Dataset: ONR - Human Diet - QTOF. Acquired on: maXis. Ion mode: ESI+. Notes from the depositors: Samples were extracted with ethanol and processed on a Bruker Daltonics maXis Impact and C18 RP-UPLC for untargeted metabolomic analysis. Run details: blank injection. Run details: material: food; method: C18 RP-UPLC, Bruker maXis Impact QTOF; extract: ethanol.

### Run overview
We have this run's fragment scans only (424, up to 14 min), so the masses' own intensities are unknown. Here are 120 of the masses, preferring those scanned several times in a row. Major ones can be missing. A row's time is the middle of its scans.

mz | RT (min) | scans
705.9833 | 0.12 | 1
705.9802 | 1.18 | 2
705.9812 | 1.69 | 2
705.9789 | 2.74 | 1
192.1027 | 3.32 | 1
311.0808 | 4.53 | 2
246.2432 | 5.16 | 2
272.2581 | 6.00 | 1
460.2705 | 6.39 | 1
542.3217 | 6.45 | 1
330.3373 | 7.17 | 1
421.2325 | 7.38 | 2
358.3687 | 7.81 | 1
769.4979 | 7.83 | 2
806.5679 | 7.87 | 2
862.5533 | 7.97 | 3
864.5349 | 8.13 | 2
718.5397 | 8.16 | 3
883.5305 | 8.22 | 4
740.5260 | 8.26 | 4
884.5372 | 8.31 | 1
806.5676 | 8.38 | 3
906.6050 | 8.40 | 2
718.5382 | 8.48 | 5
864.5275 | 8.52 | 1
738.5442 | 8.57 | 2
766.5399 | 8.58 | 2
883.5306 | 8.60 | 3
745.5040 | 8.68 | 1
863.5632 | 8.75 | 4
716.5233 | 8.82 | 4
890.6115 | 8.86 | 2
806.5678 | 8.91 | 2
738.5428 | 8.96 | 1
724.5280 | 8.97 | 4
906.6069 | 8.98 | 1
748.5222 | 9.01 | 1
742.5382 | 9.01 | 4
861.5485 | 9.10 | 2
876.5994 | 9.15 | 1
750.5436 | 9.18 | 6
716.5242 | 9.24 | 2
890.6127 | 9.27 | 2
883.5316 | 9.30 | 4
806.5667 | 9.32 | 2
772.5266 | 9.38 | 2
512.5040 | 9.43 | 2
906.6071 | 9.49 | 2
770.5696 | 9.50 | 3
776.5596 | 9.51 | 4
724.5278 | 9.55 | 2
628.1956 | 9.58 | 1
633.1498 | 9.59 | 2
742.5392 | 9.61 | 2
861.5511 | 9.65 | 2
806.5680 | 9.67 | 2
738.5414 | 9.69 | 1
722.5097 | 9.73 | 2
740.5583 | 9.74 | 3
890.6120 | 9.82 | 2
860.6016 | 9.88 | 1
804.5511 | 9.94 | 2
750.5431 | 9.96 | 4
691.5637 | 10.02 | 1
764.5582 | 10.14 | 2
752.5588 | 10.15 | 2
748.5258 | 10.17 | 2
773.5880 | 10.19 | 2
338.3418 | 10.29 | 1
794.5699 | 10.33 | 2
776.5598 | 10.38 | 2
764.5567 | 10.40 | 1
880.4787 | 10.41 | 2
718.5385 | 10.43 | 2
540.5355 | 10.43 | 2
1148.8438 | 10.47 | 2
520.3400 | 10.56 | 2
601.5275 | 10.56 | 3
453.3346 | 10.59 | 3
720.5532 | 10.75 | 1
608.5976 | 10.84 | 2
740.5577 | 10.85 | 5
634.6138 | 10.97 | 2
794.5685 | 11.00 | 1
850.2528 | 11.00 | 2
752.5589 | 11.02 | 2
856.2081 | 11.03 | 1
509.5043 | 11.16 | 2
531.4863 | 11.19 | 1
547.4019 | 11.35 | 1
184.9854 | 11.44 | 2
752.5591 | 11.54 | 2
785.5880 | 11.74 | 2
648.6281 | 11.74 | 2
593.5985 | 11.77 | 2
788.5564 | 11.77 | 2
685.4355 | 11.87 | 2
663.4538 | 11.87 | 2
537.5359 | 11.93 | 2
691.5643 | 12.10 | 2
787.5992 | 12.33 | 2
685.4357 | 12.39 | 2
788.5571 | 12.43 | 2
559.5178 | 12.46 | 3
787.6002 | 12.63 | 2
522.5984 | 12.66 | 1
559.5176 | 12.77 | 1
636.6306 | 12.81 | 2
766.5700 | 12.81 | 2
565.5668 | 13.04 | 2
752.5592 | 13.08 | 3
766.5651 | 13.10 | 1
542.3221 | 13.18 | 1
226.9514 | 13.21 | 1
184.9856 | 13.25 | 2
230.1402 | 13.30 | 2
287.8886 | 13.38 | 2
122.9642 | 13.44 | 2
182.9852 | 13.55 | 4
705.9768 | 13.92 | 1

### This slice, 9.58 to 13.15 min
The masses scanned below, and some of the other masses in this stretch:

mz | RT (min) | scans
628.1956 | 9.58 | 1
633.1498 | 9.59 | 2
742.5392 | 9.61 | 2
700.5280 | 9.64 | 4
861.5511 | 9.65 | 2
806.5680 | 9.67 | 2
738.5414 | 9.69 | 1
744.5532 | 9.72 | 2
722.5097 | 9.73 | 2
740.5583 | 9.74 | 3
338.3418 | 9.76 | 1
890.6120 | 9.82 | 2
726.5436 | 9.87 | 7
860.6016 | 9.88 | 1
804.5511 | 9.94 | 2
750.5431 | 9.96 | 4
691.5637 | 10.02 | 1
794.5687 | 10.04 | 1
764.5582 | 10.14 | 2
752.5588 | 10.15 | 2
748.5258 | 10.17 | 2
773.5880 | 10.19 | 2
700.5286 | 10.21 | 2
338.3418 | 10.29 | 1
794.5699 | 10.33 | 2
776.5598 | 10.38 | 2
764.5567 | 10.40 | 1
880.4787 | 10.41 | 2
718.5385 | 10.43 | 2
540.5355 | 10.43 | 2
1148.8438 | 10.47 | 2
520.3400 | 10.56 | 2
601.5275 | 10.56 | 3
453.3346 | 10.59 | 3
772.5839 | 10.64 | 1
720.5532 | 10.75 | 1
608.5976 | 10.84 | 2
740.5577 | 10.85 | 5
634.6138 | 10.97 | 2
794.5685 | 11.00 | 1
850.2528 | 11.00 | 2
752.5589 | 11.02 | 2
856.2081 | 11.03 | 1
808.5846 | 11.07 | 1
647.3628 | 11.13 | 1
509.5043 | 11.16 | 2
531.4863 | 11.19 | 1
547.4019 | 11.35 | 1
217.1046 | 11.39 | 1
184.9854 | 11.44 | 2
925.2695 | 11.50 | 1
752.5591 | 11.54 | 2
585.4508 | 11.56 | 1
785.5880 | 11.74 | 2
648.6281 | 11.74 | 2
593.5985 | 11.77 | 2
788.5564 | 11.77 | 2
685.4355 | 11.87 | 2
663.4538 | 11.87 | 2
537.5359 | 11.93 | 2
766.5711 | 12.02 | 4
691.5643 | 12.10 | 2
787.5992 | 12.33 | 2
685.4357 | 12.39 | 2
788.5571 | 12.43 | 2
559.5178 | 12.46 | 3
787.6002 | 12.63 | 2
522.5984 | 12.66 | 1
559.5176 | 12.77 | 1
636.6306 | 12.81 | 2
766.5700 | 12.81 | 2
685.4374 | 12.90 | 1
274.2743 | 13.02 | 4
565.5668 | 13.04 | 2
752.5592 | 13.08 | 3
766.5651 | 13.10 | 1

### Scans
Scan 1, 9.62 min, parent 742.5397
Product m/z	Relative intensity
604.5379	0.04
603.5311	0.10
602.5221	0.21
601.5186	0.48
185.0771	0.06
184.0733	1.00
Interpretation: Ion formula C41H77NO8P+; adduct and structure open. (p = 0.99). Likely class: Glycerophospholipids.
Fragment ions:
- 601.5186 C39H69O4+

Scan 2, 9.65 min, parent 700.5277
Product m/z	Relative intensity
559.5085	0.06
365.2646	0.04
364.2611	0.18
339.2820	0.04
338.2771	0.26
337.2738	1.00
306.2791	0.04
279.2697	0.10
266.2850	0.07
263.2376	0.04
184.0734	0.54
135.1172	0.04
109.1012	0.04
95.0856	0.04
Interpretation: Ion formula C39H75NO7P+; adduct and structure open. (p = 1.00). Likely class: Glycerophospholipids.
Fragment ions:
- 95.0856 C7H11+
- 263.2376 C18H31O+
- 266.2850 C18H36N+
- 337.2738 C21H37O3+
- 364.2611 C18H39NO4P+
- 559.5085 C37H67O3+

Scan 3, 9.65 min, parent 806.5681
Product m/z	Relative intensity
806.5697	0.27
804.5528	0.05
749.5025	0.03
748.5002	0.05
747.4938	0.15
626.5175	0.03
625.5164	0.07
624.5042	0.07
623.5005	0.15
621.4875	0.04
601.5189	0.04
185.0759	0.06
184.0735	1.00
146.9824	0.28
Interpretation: C46H81NO8P+; most likely C46H80NO8P as [M+H]+. No structure assigned. (p = 0.92). Likely class: Glycerophospholipids.
Fragment ions:
- 623.5005 C34H72O7P+
- 625.5164 C34H74O7P+
- 747.4938 C43H72O8P+ (C3H9N lost)
- 806.5697 precursor

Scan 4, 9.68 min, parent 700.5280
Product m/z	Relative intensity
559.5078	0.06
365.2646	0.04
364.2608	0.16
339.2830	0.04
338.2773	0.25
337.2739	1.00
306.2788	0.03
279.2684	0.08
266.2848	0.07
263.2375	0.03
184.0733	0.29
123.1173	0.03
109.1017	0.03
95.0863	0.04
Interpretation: Ion formula C39H75NO7P+; adduct and structure open. (p = 1.00).
Fragment ions:
- 95.0863 C7H11+
- 266.2848 C18H36N+
- 279.2684 C19H35O+
- 337.2739 C21H37O3+
- 364.2608 C18H39NO4P+
- 559.5078 C37H67O3+

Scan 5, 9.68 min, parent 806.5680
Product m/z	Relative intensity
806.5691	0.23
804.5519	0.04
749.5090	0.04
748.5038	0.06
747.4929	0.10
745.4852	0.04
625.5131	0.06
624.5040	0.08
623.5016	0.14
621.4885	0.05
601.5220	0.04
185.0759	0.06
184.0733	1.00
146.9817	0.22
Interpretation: C46H81NO8P+; most likely C46H80NO8P as [M+H]+. No structure assigned. (p = 0.95).
Fragment ions:
- 621.4885 C41H65O4+
- 806.5691 precursor

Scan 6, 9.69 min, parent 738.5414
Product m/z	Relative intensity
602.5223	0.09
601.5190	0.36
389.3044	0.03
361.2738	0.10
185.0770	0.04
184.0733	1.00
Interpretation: [M+H]+ of PC O-34:5, C42H76NO7P (rule-based lipid annotation).
Fragment ions:
- 361.2738 C23H37O3+
- 601.5190 C39H69O4+

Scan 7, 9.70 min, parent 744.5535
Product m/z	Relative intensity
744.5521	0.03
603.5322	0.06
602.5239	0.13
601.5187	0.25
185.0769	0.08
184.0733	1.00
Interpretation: Ion formula C41H79NO8P+; adduct and structure open. (p = 0.99).
Fragment ions:
- 601.5187 C39H69O4+
- 744.5521 precursor

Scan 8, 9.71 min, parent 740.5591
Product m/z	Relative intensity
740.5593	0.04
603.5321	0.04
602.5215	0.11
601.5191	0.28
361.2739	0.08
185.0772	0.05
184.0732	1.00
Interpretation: [M+H]+ of PC O-34:4, C42H78NO7P (rule-based lipid annotation).
Fragment ions:
- 361.2739 C23H37O3+
- 601.5191 C39H69O4+
- 740.5593 precursor

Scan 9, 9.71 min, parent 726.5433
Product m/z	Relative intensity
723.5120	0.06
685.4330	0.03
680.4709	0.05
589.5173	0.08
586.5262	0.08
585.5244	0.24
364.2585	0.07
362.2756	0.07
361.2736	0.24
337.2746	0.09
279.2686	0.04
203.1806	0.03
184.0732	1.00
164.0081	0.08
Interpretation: Ion formula C41H77NO7P+; adduct and structure open. (p = 0.94). Likely class: Glycerophospholipids.
Fragment ions:
- 337.2746 C21H37O3+
- 361.2736 C23H37O3+
- 585.5244 C39H69O3+
- 589.5173 C38H69O4+

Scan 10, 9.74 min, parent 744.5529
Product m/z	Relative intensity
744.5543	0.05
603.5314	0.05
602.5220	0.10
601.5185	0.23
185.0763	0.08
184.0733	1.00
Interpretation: Ion formula C41H79NO8P+; adduct and structure open. (p = 0.99). Likely class: Glycerophospholipids.
Fragment ions:
- 601.5185 C39H69O4+
- 744.5543 precursor

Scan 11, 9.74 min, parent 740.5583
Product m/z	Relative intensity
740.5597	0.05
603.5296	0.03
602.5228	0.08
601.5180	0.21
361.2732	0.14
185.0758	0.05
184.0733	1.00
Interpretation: ether phosphatidylcholine; PC O-34:4; C42H78NO7P; [M+H]+.
Fragment ions:
- 361.2732 C23H37O3+
- 601.5180 C39H69O4+
- 740.5597 precursor

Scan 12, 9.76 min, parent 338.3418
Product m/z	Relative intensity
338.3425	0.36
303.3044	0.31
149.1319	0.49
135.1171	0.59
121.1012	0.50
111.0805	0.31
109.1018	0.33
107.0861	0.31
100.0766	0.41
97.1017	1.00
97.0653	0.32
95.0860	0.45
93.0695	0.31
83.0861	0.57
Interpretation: C22H44NO+; most likely C22H43NO as [M+H]+. No structure assigned. (p = 0.96). Likely class: Fatty Acyls.
Fragment ions:
- 83.0861 C6H11+
- 93.0695 C7H9+
- 95.0860 C7H11+
- 97.0653 C6H9O+
- 97.1017 C7H13+
- 100.0766 C5H10NO+
- 107.0861 C8H11+
- 109.1018 C8H13+
- 111.0805 C7H11O+
- 121.1012 C9H13+
- 135.1171 C10H15+
- 149.1319 C11H17+
- 303.3044 C22H39+ (H2O + NH3 lost)
- 338.3425 precursor

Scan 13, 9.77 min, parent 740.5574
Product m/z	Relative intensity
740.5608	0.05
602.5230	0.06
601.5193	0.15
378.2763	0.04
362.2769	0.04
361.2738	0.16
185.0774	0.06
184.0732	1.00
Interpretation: Lipid: PC O-34:4 (C42H78NO7P, [M+H]+).
Fragment ions:
- 361.2738 C23H37O3+
- 378.2763 C19H41NO4P+
- 601.5193 C39H69O4+
- 740.5608 precursor

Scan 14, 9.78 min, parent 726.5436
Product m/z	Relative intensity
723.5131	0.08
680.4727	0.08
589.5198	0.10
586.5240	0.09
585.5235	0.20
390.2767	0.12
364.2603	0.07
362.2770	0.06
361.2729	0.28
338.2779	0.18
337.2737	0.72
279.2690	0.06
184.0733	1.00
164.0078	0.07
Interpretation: Ion formula C41H77NO7P+; adduct and structure open. (p = 0.94). Likely class: Glycerophospholipids.
Fragment ions:
- 279.2690 C19H35O+
- 337.2737 C21H37O3+
- 361.2729 C23H37O3+
- 364.2603 C18H39NO4P+
- 390.2767 C20H41NO4P+
- 585.5235 C39H69O3+
- 589.5198 C38H69O4+

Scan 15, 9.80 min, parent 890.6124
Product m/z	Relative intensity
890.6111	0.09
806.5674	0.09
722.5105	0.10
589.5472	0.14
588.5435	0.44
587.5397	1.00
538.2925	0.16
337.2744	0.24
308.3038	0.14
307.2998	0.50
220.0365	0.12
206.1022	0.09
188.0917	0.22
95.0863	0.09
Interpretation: C47H89NO12P+; most likely C47H88NO12P as [M+H]+. No structure assigned. (p = 0.95). Likely class: Glycerophospholipids.
Fragment ions:
- 95.0863 C7H11+
- 188.0917 C8H14NO4+
- 206.1022 C8H16NO5+
- 220.0365 C7H11NO5P+
- 307.2998 C21H39O+
- 337.2744 C21H37O3+
- 587.5397 C39H71O3+
- 890.6111 precursor
Ranked candidates for C47H88NO12P [M+H]+:
- 0.13 CCCCCC=CCC=CCCCCCCCC(=O)OC(COCCCCCCCCC=CCCCCCCCC)COP(=O)(O)OCCNCC1(O)OCC(O)C(O)C1O (in silico)
- 0.87 other

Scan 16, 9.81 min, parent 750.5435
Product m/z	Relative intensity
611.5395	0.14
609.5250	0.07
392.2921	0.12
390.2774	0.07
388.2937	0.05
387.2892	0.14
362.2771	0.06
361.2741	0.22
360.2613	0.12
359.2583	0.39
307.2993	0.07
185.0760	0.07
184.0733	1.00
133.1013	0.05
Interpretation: Ion formula C43H77NO7P+; adduct and structure open. (p = 1.00). Likely class: Glycerophospholipids.
Fragment ions:
- 133.1013 C10H13+
- 307.2993 C21H39O+
- 359.2583 C23H35O3+
- 361.2741 C23H37O3+
- 387.2892 C25H39O3+
- 390.2774 C20H41NO4P+
- 392.2921 C20H43NO4P+
- 609.5250 C41H69O3+
- 611.5395 C41H71O3+

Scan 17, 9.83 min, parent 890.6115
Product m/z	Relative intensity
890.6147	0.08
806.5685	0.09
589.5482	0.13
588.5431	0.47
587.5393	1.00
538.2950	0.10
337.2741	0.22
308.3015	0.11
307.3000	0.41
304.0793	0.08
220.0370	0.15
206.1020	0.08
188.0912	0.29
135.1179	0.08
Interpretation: C47H89NO12P+; most likely C47H88NO12P as [M+H]+. No structure assigned. (p = 0.96). Likely class: Glycerophospholipids.
Fragment ions:
- 135.1179 C10H15+
- 188.0912 C8H14NO4+
- 206.1020 C8H16NO5+
- 220.0370 C7H11NO5P+
- 304.0793 C8H19NO9P+
- 307.3000 C21H39O+
- 337.2741 C21H37O3+
- 587.5393 C39H71O3+
- 806.5685 C46H81NO8P+
- 890.6147 precursor
Ranked candidates for C47H88NO12P [M+H]+:
- 0.13 CCCCCC=CCC=CCCCCCCCC(=O)OC(COCCCCCCCCC=CCCCCCCCC)COP(=O)(O)OCCNCC1(O)OCC(O)C(O)C1O (in silico)
- 0.87 other

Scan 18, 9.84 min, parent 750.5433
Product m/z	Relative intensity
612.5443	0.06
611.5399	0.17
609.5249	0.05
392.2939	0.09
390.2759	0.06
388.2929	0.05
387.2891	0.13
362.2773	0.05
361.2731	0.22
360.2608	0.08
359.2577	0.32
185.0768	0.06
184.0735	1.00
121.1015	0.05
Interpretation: Ion formula C43H77NO7P+; adduct and structure open. (p = 1.00). Likely class: Glycerophospholipids.
Fragment ions:
- 121.1015 C9H13+
- 359.2577 C23H35O3+
- 361.2731 C23H37O3+
- 387.2891 C25H39O3+
- 390.2759 C20H41NO4P+
- 609.5249 C41H69O3+
- 611.5399 C41H71O3+

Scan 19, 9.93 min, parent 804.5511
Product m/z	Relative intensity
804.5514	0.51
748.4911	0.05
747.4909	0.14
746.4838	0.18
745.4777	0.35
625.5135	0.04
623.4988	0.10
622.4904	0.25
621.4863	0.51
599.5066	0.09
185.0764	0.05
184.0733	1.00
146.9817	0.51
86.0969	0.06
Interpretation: Ion formula C44H80NNaO8P+; adduct and structure open. (p = 0.98). Likely class: Glycerophospholipids.
Fragment ions:
- 86.0969 C5H12N+
- 146.9817 C2H5NaO4P+
- 745.4777 C41H71NaO8P+ (C3H9N lost)
- 746.4838 C41H72NaO8P+•
- 804.5514 precursor

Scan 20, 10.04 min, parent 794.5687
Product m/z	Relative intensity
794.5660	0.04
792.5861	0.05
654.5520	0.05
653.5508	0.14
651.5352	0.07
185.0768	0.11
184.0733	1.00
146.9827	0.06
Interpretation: Ion formula C45H81NO8P+; adduct and structure open. (p = 0.99). Likely class: Glycerophospholipids.
Fragment ions:
- 651.5352 C43H71O4+
- 653.5508 C43H73O4+
- 794.5660 precursor

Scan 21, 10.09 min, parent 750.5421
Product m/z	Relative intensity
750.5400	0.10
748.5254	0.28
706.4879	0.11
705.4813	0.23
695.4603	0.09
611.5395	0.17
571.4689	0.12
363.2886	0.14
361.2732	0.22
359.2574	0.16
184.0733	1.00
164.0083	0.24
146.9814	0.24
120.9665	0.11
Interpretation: Ion formula probably C43H77NO7P+. This scan alone may not settle the call. (p = 0.65).
Fragment ions:
- 359.2574 C23H35O3+
- 361.2732 C23H37O3+
- 363.2886 C23H39O3+
- 611.5395 C41H71O3+
- 750.5400 precursor

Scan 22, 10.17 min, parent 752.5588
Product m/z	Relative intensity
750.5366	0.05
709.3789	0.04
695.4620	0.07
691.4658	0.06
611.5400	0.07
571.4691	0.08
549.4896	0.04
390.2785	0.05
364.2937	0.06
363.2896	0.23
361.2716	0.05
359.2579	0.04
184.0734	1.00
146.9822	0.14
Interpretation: Ion formula C43H79NO7P+; adduct and structure open. (p = 0.94). Likely class: Glycerophospholipids.
Fragment ions:
- 359.2579 C23H35O3+
- 363.2896 C23H39O3+
- 390.2785 C27H36NO+
- 611.5400 C41H71O3+

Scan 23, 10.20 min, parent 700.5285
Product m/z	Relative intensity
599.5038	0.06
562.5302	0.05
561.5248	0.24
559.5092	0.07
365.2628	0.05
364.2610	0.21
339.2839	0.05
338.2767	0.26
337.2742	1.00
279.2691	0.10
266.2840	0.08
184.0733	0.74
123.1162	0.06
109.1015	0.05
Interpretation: Ion formula C39H75NO7P+; adduct and structure open. (p = 1.00). Likely class: Glycerophospholipids.
Fragment ions:
- 109.1015 C8H13+
- 123.1162 C9H15+
- 266.2840 C18H36N+
- 279.2691 C19H35O+
- 337.2742 C21H37O3+
- 364.2610 C18H39NO4P+
- 559.5092 C37H67O3+
- 561.5248 C37H69O3+
- 599.5038 C39H67O4+

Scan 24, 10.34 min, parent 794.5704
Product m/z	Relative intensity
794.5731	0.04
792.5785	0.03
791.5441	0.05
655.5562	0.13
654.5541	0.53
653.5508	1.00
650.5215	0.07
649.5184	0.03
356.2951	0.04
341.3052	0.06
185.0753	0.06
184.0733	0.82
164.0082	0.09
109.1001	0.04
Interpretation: Ion formula C45H81NO8P+; adduct and structure open. (p = 1.00).
Fragment ions:
- 341.3052 C21H41O3+
- 356.2951 C24H38NO+
- 653.5508 C43H73O4+
- 794.5731 precursor

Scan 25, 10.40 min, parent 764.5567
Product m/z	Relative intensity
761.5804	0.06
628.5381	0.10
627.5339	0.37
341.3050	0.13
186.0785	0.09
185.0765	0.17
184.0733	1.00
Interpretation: Level 3: PC O-36:6 | C44H78NO7P | [M+H]+. Only the total of carbons and double bonds is known.
Fragment ions:
- 341.3050 C21H41O3+
- 627.5339 C41H71O4+

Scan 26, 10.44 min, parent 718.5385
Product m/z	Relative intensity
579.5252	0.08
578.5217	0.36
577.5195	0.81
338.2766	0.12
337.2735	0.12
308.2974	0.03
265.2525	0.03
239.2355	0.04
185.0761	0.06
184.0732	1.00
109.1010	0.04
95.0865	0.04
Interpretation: Ion formula C39H77NO8P+; adduct and structure open. (p = 1.00).
Fragment ions:
- 337.2735 C21H37O3+
- 577.5195 C37H69O4+

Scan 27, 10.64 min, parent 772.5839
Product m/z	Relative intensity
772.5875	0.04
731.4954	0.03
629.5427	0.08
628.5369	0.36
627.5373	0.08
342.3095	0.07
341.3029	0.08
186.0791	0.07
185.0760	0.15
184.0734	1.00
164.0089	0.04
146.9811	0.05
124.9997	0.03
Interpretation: Ion formula probably C43H83NO8P+.
Fragment ions:
- 627.5373 C41H71O4+

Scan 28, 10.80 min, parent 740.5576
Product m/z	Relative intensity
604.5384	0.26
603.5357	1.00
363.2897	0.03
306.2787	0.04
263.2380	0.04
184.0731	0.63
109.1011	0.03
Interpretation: Level 3: PC O-34:4 | C42H78NO7P | [M+H]+.
Fragment ions:
- 263.2380 C18H31O+
- 603.5357 C39H71O4+

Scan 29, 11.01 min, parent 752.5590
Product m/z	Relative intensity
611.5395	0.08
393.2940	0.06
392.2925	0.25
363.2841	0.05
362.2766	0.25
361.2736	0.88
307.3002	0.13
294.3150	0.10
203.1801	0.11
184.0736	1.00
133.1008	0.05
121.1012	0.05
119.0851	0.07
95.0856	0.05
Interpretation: Ion formula C43H79NO7P+; adduct and structure open. (p = 0.99). Likely class: Glycerophospholipids.
Fragment ions:
- 95.0856 C7H11+
- 119.0851 C9H11+
- 121.1012 C9H13+
- 133.1008 C10H13+
- 203.1801 C15H23+
- 294.3150 C20H40N+
- 307.3002 C21H39O+
- 361.2736 C23H37O3+
- 392.2925 C20H43NO4P+
- 611.5395 C41H71O3+

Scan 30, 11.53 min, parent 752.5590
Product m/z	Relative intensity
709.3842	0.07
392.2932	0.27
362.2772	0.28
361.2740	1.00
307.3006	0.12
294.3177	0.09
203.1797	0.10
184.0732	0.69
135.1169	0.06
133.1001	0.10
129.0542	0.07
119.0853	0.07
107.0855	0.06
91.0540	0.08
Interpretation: Ion formula C43H79NO7P+; adduct and structure open. (p = 1.00).
Fragment ions:
- 91.0540 C7H7+
- 107.0855 C8H11+
- 119.0853 C9H11+
- 129.0542 C6H9O3+
- 135.1169 C10H15+
- 203.1797 C15H23+
- 307.3006 C21H39O+
- 361.2740 C23H37O3+
- 392.2932 C20H43NO4P+

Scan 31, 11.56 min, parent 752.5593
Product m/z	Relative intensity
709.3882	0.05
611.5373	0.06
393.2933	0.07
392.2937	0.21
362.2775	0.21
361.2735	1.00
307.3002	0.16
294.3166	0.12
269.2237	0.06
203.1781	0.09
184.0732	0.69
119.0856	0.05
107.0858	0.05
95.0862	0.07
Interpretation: Ion formula C43H79NO7P+; adduct and structure open. (p = 1.00).
Fragment ions:
- 95.0862 C7H11+
- 107.0858 C8H11+
- 119.0856 C9H11+
- 294.3166 C20H40N+
- 307.3002 C21H39O+
- 361.2735 C23H37O3+

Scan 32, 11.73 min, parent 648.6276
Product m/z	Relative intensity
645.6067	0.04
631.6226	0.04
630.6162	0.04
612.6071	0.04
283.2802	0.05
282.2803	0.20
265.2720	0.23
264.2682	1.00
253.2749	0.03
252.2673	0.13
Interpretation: [M+H]+ of Cer 18:1;O2/24:1, C42H81NO3 (rule-based lipid annotation).
Fragment ions:
- 264.2682 C18H34N+
- 282.2803 C18H36NO+

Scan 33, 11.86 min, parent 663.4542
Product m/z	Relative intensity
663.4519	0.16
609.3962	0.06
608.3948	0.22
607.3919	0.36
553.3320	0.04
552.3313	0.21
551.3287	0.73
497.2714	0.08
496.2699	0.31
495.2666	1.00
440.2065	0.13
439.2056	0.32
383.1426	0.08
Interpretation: C42H63O4P, seen as [M+H]+. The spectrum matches Tris(2,4-di-tert-butylphenyl)phosphate, CC(C)(C)c1ccc(OP(=O)(Oc2ccc(C(C)(C)C)cc2C(C)(C)C)Oc2ccc(C(C)(C)C)cc2C(C)(C)C)c(C(C)(C)C)c1 (MSI level 2). (Organic acids and derivatives / Organic phosphoric acids and derivatives).
Fragment ions:
- 495.2666 C30H40O4P+
- 551.3287 C34H48O4P+
- 607.3919 C38H56O4P+ (C4H8 lost)
- 663.4519 precursor

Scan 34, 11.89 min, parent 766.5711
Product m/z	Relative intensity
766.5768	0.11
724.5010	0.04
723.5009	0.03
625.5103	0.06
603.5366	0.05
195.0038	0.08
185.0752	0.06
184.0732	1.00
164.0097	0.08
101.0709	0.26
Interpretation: ether phosphatidylcholine; PC O-36:5; C44H80NO7P; [M+H]+.
Fragment ions:
- 603.5366 C39H71O4+
- 766.5768 precursor

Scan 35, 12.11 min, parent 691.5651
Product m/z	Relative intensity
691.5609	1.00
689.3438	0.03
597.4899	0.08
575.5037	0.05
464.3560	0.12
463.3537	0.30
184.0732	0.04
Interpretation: C44H76NaO4+; most likely C44H76O4 as [M+Na]+. No structure assigned. (p = 0.94). Likely class: Prenol lipids.
Fragment ions:
- 463.3537 C30H48NaO2+
- 575.5037 C37H67O4+
- 597.4899 C39H65O4+ (C5H11Na lost)
- 691.5609 precursor
Ranked candidates for C44H76O4 [M+Na]+:
- 0.13 CCCCCCCCCCCCCC(=O)OC1CCC2(C)C(CCC3(C)C2CC=C2C4CC(C)(C)CCC4(CO)C(O)CC23C)C1(C)C
- 0.06 C=C(C)C1CCC2(CO)C(O)CC3(C)C(CCC4C5(C)CCC(OC(=O)CCCCCCCCCCCCC)C(C)(C)C5CCC43C)C12
- 0.81 other

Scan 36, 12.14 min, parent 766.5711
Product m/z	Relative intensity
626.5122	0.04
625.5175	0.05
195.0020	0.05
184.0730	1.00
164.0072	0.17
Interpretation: ether phosphatidylcholine; PC O-36:5; C44H80NO7P; [M+H]+.
Fragment ions:
- 626.5122 C33H73NO7P+

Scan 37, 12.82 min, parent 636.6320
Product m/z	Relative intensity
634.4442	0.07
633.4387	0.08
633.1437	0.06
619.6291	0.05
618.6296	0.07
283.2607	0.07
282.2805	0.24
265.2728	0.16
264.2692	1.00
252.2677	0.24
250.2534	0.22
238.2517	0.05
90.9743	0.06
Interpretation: Fragments are those of a ceramide. Mass fits Cer 18:1;O2/23:0, C41H81NO3, as [M+H]+.
Fragment ions:
- 250.2534 C17H32N+
- 252.2677 C17H34N+
- 264.2692 C18H34N+

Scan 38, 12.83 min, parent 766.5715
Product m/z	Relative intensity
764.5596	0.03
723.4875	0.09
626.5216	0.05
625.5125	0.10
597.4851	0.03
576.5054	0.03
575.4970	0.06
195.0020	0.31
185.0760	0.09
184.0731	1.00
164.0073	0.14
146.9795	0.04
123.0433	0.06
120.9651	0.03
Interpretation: Ion formula C44H81NO7P+; adduct and structure open. (p = 0.99).
Fragment ions:
- 123.0433 C7H7O2+

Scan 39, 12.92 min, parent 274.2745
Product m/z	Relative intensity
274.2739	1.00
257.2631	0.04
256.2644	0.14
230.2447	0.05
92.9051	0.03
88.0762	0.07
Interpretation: C16H36NO2+; most likely C16H35NO2 as [M+H]+. No structure assigned. (p = 0.91).
Fragment ions:
- 88.0762 C4H10NO+
- 256.2644 C16H34NO+ (H2O lost)
- 274.2739 precursor
Ranked candidates for C16H35NO2 [M+H]+:
- 0.44 Lauryldiethanolamine, CCCCCCCCCCCCN(CCO)CCO
- 0.56 other

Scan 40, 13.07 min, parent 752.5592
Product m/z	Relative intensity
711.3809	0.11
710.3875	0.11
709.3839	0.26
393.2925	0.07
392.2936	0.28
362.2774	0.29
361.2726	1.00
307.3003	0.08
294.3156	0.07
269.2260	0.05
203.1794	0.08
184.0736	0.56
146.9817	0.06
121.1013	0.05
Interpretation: Ion formula C43H79NO7P+; adduct and structure open. (p = 1.00). Likely class: Glycerophospholipids.
Fragment ions:
- 121.1013 C9H13+
- 203.1794 C15H23+
- 269.2260 C20H29+
- 294.3156 C20H40N+
- 307.3003 C21H39O+
- 361.2726 C23H37O3+

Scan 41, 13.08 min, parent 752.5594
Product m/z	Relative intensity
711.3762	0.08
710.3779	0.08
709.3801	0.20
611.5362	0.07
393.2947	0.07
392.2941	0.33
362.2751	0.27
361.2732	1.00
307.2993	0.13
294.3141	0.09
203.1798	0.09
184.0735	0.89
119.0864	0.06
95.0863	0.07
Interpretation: Ion formula C43H79NO7P+; adduct and structure open. (p = 0.99).
Fragment ions:
- 95.0863 C7H11+
- 119.0864 C9H11+
- 203.1798 C15H23+
- 307.2993 C21H39O+
- 361.2732 C23H37O3+

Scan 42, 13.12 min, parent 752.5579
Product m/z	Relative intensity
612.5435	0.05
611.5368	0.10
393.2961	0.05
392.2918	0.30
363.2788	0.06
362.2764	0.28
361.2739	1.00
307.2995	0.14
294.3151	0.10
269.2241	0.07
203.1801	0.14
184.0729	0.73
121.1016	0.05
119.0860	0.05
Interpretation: Ion formula C43H79NO7P+; adduct and structure open. (p = 1.00). Likely class: Glycerophospholipids.
Fragment ions:
- 119.0860 C9H11+
- 121.1016 C9H13+
- 203.1801 C15H23+
- 294.3151 C20H40N+
- 307.2995 C21H39O+
- 361.2739 C23H37O3+
- 392.2918 C20H43NO4P+

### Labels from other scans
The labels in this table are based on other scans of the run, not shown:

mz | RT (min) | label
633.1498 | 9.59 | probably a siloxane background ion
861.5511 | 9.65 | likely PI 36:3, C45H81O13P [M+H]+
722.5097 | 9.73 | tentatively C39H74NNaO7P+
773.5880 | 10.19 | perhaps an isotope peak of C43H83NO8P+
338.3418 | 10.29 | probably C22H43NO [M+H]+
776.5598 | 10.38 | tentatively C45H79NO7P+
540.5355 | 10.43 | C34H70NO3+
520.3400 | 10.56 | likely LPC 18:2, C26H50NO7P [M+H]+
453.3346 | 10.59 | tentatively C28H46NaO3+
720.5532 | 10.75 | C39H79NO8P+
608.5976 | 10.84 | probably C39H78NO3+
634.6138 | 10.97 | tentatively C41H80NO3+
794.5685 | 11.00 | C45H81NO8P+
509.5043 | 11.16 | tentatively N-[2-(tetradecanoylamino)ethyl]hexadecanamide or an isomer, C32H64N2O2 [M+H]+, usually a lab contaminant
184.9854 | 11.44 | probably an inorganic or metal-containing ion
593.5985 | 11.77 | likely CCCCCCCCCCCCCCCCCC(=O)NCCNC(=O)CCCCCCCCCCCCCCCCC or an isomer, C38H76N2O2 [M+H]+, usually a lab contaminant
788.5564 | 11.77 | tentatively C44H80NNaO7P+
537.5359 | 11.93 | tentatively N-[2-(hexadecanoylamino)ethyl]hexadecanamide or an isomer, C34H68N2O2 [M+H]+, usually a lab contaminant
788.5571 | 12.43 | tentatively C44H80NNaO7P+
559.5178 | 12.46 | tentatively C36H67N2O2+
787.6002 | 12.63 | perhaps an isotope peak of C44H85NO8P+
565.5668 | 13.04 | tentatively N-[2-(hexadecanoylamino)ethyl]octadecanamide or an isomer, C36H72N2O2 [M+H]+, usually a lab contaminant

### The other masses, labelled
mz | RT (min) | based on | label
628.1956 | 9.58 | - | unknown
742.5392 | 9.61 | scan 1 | C41H77NO8P+
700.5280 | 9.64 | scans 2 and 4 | C39H75NO7P+
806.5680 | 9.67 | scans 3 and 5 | probably C46H80NO8P [M+H]+
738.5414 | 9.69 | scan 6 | PC O-34:5, C42H76NO7P [M+H]+
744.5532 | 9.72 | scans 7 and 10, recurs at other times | C41H79NO8P+ (perhaps background, or a peak's tail)
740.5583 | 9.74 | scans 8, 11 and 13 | PC O-34:4, C42H78NO7P [M+H]+
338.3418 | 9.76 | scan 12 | probably C22H43NO [M+H]+
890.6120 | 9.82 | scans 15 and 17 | probably C47H88NO12P [M+H]+
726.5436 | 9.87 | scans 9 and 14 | C41H77NO7P+
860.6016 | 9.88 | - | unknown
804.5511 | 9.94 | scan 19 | C44H80NNaO8P+
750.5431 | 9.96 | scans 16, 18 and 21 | C43H77NO7P+
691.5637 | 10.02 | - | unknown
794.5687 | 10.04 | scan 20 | C45H81NO8P+
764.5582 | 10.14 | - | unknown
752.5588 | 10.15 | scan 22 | C43H79NO7P+
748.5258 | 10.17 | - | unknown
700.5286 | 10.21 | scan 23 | C39H75NO7P+
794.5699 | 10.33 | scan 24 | C45H81NO8P+
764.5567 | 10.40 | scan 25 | PC O-36:6, C44H78NO7P [M+H]+
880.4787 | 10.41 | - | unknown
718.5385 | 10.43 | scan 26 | C39H77NO8P+
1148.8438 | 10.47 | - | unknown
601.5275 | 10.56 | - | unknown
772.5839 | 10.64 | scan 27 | tentatively C43H83NO8P+
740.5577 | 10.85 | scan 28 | PC O-34:4, C42H78NO7P [M+H]+
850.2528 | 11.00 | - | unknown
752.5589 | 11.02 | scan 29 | C43H79NO7P+
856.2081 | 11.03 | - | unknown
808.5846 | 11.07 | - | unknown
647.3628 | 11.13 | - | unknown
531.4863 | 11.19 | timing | probably [M+Na]+ of the molecule that gives 509.5043 (C32H64N2O2), usually a lab contaminant
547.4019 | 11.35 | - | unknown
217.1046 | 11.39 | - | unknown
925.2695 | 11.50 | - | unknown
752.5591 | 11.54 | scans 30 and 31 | C43H79NO7P+
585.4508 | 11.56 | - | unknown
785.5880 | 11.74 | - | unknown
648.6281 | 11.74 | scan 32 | Cer 18:1;O2/24:1, C42H81NO3 [M+H]+
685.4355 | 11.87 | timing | probably [M+Na]+ of the molecule that gives 663.4538 (putatively Tris(2,4-di-tert-butylphenyl)phosphate), usually a lab contaminant
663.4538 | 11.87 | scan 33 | putatively Tris(2,4-di-tert-butylphenyl)phosphate, C42H63O4P [M+H]+, usually a lab contaminant
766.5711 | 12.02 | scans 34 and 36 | PC O-36:5, C44H80NO7P [M+H]+
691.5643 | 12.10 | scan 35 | probably C44H76O4 [M+Na]+
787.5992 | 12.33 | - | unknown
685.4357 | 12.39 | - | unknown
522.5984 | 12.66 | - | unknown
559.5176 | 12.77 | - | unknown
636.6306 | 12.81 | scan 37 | Cer 18:1;O2/23:0, C41H81NO3 [M+H]+
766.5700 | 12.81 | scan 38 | C44H81NO7P+
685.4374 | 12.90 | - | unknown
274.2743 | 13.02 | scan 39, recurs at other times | probably C16H35NO2 [M+H]+ (perhaps background, or a peak's tail)
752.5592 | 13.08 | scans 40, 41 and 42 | C43H79NO7P+
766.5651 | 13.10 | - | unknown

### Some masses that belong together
- At 11.16 min, 2 masses probably come from one molecule, tentatively N-[2-(tetradecanoylamino)ethyl]hexadecanamide or an isomer (C32H64N2O2), usually a lab contaminant: 509.5043 [M+H]+ and 531.4863 [M+Na]+.
- At 11.87 min, 2 masses probably come from one molecule, putatively Tris(2,4-di-tert-butylphenyl)phosphate (C42H63O4P), usually a lab contaminant: 663.4538 [M+H]+ and 685.4355 [M+Na]+.